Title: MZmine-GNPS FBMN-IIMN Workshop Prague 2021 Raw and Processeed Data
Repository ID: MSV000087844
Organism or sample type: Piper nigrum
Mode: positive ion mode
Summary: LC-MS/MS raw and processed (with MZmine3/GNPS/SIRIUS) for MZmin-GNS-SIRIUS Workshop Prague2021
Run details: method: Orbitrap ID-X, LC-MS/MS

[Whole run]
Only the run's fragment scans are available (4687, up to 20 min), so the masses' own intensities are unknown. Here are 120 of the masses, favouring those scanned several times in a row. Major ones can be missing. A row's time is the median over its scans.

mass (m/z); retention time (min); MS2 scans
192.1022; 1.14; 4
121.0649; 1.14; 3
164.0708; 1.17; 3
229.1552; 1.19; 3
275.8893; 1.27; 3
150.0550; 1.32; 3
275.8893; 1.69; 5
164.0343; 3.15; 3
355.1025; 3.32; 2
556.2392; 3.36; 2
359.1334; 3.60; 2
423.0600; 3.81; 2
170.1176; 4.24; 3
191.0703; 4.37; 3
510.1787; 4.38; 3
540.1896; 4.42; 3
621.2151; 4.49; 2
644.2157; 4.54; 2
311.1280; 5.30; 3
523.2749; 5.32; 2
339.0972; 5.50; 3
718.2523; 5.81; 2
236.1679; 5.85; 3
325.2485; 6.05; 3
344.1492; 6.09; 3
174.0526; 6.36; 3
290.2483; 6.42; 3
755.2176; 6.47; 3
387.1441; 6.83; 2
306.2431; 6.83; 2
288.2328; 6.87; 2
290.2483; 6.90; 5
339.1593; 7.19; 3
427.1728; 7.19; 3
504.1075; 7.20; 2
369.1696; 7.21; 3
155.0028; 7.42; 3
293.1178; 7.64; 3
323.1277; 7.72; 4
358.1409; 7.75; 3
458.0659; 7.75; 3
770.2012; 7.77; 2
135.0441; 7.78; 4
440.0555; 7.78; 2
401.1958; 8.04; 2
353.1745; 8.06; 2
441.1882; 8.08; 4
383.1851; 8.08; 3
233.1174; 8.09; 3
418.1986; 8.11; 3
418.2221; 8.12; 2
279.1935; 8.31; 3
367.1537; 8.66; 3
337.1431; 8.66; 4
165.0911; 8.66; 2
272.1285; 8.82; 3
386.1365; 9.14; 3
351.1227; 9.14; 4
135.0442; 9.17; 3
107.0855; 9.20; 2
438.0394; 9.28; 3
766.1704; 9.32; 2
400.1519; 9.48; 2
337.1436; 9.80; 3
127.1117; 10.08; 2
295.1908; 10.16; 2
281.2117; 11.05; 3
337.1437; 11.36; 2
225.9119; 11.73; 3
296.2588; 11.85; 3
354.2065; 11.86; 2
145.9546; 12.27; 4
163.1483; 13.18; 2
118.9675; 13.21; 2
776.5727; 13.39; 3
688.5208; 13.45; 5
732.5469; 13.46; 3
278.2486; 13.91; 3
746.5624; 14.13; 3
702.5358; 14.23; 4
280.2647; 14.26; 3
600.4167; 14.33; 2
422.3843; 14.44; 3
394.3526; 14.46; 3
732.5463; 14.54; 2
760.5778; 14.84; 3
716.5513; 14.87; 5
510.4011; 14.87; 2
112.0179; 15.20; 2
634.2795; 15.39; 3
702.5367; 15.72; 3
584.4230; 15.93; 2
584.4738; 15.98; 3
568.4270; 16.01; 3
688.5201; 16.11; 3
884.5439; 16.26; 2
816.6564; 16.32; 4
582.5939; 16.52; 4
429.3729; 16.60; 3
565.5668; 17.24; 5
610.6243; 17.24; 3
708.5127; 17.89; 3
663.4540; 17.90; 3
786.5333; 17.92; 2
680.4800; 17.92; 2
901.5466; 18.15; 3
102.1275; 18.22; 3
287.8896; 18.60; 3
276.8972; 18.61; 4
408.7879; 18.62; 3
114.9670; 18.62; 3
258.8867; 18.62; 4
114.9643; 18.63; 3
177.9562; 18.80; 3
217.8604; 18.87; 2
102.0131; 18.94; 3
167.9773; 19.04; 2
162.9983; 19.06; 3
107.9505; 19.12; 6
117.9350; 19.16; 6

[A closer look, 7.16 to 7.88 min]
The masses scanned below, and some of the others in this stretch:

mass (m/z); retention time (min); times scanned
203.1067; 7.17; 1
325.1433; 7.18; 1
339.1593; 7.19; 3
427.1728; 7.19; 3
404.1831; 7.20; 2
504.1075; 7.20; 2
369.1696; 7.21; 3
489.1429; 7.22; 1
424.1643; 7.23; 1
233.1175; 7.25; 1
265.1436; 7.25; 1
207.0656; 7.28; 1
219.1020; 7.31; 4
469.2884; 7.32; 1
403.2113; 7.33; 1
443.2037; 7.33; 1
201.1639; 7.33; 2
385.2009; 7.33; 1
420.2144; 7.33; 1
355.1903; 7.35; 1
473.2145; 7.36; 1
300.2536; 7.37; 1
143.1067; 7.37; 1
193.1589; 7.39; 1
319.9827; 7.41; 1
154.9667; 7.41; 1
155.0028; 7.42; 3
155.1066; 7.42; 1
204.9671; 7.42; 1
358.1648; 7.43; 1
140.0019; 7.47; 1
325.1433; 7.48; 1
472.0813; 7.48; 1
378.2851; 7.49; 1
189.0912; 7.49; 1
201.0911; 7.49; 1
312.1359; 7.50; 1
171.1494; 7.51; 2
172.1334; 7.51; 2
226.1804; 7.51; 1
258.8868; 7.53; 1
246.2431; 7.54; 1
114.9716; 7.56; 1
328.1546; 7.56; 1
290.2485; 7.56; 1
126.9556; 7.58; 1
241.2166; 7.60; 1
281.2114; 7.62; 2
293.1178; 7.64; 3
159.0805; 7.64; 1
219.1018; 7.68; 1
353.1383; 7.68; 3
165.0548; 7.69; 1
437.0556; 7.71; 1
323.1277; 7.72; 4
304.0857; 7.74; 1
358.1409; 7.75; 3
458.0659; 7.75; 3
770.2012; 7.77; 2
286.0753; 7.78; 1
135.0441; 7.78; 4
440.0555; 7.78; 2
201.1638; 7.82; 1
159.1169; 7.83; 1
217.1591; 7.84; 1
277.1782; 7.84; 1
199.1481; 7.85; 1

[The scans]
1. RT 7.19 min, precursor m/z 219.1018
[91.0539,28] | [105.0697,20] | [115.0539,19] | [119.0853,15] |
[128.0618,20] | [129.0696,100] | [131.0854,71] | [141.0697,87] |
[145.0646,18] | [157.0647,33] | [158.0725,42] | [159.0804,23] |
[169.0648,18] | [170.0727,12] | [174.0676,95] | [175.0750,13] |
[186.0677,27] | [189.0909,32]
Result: Peaks explained: 141.0697 C11H9+, 129.0696 C10H9+. The ion is C13H15O3+. Estimated probability 1.00.

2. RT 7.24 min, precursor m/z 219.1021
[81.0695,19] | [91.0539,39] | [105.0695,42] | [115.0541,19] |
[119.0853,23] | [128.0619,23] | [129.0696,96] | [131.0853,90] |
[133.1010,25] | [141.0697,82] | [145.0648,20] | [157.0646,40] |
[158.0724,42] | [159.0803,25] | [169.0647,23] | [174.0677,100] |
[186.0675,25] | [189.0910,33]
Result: The ion is C13H15O3+. Estimated probability 1.00.

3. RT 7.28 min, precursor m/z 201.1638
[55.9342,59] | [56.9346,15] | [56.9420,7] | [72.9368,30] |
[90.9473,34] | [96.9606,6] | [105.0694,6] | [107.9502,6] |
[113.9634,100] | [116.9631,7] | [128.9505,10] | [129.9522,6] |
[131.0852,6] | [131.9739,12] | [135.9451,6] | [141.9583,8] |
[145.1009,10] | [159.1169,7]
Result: Fragments: 159.1169 C12H15+, 145.1009 C11H13+, 131.0852 C10H11+, 105.0694 C8H9+. Tentative composition C15H21+. Much of the strong signal is not assigned to this ion.

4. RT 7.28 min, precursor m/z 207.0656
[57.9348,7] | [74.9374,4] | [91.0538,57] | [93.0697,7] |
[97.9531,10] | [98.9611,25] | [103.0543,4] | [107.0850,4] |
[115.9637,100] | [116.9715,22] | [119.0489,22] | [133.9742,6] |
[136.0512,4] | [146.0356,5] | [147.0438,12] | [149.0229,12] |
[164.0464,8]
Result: Fragment formulas: 149.0229 C8H5O3+, 147.0438 C9H7O2+, 119.0489 C8H7O+, 103.0543 C8H7+, 93.0697 C7H9+, 91.0538 C7H7+. The ion is C11H11O4+. Much of the strong signal is not assigned to this ion.

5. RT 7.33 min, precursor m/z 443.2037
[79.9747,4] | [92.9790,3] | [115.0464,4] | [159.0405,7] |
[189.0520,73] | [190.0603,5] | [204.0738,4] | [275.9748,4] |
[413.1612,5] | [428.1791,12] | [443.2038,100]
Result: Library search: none. Formula: undetermined.

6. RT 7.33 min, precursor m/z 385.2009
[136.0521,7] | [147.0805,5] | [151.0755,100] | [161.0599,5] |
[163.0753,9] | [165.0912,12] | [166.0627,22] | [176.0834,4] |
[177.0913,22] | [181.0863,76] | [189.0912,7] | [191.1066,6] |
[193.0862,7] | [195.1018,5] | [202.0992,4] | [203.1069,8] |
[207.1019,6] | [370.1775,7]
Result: Tentative composition C23H29O5+. Estimated probability 0.87.

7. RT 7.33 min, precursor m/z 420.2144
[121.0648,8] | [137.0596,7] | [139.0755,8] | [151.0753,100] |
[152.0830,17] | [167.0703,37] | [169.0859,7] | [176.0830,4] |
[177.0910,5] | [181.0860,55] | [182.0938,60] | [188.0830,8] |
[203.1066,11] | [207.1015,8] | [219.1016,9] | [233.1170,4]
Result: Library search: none. Candidate ion formulas, none certain: C19H35NO7P+, score 0.23. Small ions: 167.0703 C9H11O3+, 151.0753 C9H11O2+, 139.0755 C8H11O2+, 137.0596 C8H9O2+, 121.0648 C8H9O+.

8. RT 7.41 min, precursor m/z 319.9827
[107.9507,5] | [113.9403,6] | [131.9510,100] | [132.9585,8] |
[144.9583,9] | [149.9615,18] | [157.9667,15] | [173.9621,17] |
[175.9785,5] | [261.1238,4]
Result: Reads as inorganic or metal-containing ion. Estimated probability 0.80.

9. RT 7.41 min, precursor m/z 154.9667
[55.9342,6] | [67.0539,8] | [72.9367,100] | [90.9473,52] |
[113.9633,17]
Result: Reads as inorganic or metal-containing ion. Estimated probability 0.80.

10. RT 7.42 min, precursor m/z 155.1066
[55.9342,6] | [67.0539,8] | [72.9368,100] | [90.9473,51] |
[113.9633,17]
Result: Tentative composition C9H15O2+. Much of the strong signal is not assigned to this ion.

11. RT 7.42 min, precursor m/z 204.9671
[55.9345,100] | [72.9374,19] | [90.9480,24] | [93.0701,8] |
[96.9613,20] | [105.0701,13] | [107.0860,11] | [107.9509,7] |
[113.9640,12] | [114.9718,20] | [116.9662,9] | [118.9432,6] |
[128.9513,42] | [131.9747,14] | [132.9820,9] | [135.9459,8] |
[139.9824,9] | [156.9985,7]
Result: Reads as inorganic or metal-containing ion. Estimated probability 0.80.

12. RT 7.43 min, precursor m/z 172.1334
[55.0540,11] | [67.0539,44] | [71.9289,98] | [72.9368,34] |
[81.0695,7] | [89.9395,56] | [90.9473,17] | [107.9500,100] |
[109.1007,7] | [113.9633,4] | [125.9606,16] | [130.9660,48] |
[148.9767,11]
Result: Tentative composition C9H18NO2+. The call may need more than this one scan. Much of the strong signal is not assigned to this ion.

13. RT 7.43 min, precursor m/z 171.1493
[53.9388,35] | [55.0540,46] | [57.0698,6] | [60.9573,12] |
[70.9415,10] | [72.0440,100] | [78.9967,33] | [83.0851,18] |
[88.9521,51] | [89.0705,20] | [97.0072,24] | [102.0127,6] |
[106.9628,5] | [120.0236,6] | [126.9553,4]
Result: Ion C9H19N2O+, likely [M+H]+ of C9H18N2O; structure open. Estimated probability 0.87.
Structure candidates for C9H18N2O [M+H]+, most likely first:
  3-Cyclohexyl-1,1-dimethylurea, CN(C)C(=O)NC1CCCCC1, p=32%
  something else, p=68%

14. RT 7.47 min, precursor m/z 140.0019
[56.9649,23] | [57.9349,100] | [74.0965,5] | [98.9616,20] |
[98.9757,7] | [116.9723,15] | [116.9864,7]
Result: Reads as inorganic or metal-containing ion. Estimated probability 0.80.

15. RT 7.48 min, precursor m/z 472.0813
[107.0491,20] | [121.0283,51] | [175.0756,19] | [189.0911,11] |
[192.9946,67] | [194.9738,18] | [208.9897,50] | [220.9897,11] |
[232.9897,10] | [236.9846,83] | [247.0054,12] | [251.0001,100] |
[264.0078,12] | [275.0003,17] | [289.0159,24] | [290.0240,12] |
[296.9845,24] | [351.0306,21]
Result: Probably not a sample metabolite as such: calcium adduct ion, CaC17H24N2O9S+. Estimated probability 0.63.

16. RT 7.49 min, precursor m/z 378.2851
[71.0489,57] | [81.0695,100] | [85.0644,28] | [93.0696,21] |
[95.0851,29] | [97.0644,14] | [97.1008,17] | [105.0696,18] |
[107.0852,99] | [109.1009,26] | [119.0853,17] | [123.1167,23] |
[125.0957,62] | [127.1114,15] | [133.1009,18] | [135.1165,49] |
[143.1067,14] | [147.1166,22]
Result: Tentative composition C19H40NO6+. Estimated probability 0.84.

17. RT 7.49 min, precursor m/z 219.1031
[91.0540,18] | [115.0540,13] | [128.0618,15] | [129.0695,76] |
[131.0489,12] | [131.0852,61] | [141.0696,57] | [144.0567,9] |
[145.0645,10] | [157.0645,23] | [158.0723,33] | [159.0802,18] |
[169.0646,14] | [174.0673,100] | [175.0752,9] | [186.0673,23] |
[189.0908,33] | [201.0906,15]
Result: The ion is C13H15O3+. Estimated probability 1.00.

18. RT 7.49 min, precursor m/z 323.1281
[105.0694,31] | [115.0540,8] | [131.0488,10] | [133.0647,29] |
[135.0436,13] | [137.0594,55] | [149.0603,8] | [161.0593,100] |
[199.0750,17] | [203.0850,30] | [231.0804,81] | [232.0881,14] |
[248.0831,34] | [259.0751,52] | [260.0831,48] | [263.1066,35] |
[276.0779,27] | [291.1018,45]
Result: The ion is C20H19O4+. Estimated probability 1.00.

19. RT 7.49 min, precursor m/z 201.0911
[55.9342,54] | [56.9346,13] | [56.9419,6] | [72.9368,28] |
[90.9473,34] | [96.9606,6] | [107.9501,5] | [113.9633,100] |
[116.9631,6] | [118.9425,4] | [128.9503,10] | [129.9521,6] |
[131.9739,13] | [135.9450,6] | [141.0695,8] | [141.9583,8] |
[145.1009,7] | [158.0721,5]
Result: The ion is C13H13O2+. Another ion of the same compound would help confirm this. Much of the strong signal is not assigned to this ion.

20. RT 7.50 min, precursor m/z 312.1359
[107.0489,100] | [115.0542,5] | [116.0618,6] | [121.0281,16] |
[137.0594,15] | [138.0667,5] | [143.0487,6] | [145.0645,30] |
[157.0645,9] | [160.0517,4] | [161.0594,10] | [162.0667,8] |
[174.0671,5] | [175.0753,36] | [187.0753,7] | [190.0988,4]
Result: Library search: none. Candidate ion formulas, none certain: C15H23NO4P+, score 0.70. Assuming C15H23NO4P+: assigned product ions: 157.0645 C11H9O+, 145.0645 C10H9O+, 143.0487 C10H7O+, 107.0489 C7H7O+.

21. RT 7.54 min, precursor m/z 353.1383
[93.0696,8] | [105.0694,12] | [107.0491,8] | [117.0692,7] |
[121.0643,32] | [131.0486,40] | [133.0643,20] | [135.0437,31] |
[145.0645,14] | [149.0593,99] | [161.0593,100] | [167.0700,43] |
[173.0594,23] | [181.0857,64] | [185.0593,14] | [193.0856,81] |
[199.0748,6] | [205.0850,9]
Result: The ion is C21H21O5+. Estimated probability 0.98.

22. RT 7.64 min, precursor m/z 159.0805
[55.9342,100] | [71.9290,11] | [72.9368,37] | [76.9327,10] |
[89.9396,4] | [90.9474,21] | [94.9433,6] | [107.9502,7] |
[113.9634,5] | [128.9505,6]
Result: Reads as inorganic or metal-containing ion. Estimated probability 0.80.

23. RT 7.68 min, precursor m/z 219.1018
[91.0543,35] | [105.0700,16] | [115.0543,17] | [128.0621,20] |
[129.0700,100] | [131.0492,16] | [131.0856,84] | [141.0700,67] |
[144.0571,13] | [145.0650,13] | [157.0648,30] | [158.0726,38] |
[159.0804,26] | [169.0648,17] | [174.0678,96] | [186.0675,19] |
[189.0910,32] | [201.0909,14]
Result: Assigned ions: 141.0700 C11H9+, 131.0856 C10H11+, 129.0700 C10H9+, 91.0543 C7H7+. The ion is C13H15O3+. Estimated probability 1.00.

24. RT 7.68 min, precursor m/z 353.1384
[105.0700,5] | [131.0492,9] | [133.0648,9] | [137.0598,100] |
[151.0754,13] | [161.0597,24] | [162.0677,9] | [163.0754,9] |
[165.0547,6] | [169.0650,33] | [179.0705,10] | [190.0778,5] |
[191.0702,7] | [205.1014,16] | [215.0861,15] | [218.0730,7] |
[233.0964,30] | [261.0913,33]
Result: Tentative composition C21H21O5+. Estimated probability 0.70.

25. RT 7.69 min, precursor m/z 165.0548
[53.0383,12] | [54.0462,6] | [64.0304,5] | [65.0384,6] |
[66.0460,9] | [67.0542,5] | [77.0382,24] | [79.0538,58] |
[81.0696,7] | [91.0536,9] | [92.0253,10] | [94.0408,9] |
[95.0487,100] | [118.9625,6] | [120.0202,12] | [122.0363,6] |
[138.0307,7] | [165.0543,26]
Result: Fragments: 95.0487 C6H7O+, 79.0538 C6H7+, 77.0382 C6H5+. The ion is C9H9O3+. Estimated probability 1.00.

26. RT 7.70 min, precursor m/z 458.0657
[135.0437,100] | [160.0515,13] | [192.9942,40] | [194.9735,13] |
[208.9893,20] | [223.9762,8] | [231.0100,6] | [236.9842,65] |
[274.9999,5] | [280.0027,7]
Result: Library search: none. Candidate ion formulas, none certain: C20H16N3O8S+, score 0.56. The first would be C20H15N3O8S as [M+H]+. Assuming C20H16N3O8S+: assigned product ions: 231.0100 C12H7O3S+, 208.9893 C9H5O4S+, 192.9942 C9H5O3S+, 135.0437 C8H7O2+.

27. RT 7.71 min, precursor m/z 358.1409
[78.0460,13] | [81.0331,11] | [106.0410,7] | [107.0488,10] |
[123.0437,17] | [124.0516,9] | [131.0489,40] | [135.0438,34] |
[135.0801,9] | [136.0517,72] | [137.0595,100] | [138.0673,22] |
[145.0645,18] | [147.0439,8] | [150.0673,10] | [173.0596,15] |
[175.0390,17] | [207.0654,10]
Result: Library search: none. Candidate ion formulas, none certain: C16H25NO6P+, score 0.35; C18H20N3O5+, score 0.19. Small ions: 135.0801 C9H11O+, 123.0437 C7H7O2+, 107.0488 C7H7O+, 81.0331 C5H5O+.

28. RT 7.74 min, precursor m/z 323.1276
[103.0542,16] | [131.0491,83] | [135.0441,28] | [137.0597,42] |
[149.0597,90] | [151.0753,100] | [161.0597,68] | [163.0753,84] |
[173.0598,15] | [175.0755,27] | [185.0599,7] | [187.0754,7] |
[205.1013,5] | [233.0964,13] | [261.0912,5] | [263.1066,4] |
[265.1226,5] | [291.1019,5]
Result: The ion is C20H19O4+. Estimated probability 1.00.

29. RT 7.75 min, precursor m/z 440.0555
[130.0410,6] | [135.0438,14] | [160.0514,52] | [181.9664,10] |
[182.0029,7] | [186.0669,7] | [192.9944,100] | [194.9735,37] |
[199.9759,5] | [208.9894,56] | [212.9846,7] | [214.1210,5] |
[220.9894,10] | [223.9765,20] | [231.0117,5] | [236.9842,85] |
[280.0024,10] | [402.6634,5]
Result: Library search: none. Candidate ion formulas, none certain: C19H19ClNO7S+, score 0.17; C20H14N3O7S+, score 0.12.

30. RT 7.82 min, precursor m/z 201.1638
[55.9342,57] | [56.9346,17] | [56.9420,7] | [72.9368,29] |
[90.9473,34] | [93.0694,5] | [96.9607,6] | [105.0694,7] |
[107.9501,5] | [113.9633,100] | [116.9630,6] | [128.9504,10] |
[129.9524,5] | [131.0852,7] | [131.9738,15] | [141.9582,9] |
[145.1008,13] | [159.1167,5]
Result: Tentative composition C15H21+. Much of the strong signal is not assigned to this ion.

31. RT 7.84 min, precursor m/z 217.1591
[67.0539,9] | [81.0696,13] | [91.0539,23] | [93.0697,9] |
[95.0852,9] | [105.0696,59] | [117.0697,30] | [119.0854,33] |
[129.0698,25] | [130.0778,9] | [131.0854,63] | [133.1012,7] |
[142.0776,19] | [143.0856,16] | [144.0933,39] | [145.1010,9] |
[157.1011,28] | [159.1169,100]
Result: Fragment formulas: 159.1169 C12H15+, 131.0854 C10H11+, 119.0854 C9H11+, 105.0696 C8H9+. The ion is C15H21O+. Estimated probability 1.00.

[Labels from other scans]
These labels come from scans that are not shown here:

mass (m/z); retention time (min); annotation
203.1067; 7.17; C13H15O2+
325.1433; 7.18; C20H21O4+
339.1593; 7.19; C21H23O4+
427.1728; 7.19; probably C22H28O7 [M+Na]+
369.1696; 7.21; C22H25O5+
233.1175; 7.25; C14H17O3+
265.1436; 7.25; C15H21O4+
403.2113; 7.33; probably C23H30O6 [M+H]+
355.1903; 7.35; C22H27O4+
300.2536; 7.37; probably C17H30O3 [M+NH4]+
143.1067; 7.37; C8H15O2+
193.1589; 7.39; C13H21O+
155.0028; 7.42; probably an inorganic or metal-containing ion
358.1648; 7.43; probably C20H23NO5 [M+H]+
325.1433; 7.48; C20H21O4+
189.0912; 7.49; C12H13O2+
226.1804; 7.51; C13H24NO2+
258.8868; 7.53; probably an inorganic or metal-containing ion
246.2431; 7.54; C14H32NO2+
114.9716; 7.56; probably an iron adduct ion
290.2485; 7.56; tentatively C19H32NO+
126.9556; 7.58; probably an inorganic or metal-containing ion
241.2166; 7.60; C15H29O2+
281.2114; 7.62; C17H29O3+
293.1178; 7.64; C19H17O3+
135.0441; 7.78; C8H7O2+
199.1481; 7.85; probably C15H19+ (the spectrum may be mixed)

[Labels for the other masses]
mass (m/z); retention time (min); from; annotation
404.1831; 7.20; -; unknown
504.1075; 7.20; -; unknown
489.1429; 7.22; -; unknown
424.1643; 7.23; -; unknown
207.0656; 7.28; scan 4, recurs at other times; probably C11H11O4+ (the spectrum may be mixed) (perhaps background, or a peak's tail)
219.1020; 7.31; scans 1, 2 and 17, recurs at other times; C13H15O3+ (perhaps background, or a peak's tail)
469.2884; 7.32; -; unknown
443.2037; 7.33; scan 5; unknown
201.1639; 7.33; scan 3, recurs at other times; tentatively C15H21+ (the spectrum may be mixed) (perhaps background, or a peak's tail)
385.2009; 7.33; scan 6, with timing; probably [M+H-H2O]+ of the molecule that gives 403.2113 (C23H30O6)
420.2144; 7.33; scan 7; unknown
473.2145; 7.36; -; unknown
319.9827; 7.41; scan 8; probably an inorganic or metal-containing ion
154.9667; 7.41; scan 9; probably an inorganic or metal-containing ion
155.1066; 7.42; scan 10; tentatively C9H15O2+ (the spectrum may be mixed)
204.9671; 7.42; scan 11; probably an inorganic or metal-containing ion
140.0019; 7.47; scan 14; probably an inorganic or metal-containing ion
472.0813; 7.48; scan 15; probably a calcium adduct ion
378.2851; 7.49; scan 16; tentatively C19H40NO6+
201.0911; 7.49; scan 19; probably C13H13O2+ (the spectrum may be mixed)
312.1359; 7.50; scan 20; unknown
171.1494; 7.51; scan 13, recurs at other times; probably C9H18N2O [M+H]+ (perhaps background, or a peak's tail)
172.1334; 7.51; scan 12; tentatively C9H18NO2+ (the spectrum may be mixed)
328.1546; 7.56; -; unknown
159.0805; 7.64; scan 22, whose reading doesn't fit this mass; unknown
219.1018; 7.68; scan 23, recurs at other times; C13H15O3+ (perhaps background, or a peak's tail)
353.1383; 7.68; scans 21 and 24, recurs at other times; C21H21O5+ (perhaps background, or a peak's tail)
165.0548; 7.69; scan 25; C9H9O3+
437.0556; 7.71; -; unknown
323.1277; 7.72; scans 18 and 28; C20H19O4+
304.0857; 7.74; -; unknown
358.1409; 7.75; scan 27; unknown
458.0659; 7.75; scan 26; unknown
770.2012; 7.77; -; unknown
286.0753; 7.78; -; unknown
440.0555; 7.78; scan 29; unknown
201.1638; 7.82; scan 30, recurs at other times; tentatively C15H21+ (the spectrum may be mixed) (perhaps background, or a peak's tail)
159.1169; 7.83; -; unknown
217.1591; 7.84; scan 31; C15H21O+
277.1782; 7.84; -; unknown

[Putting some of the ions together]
- At 7.33 min, 2 masses probably come from one molecule, C23H30O6: 403.2113 [M+H]+ and 385.2009 [M+H-H2O]+.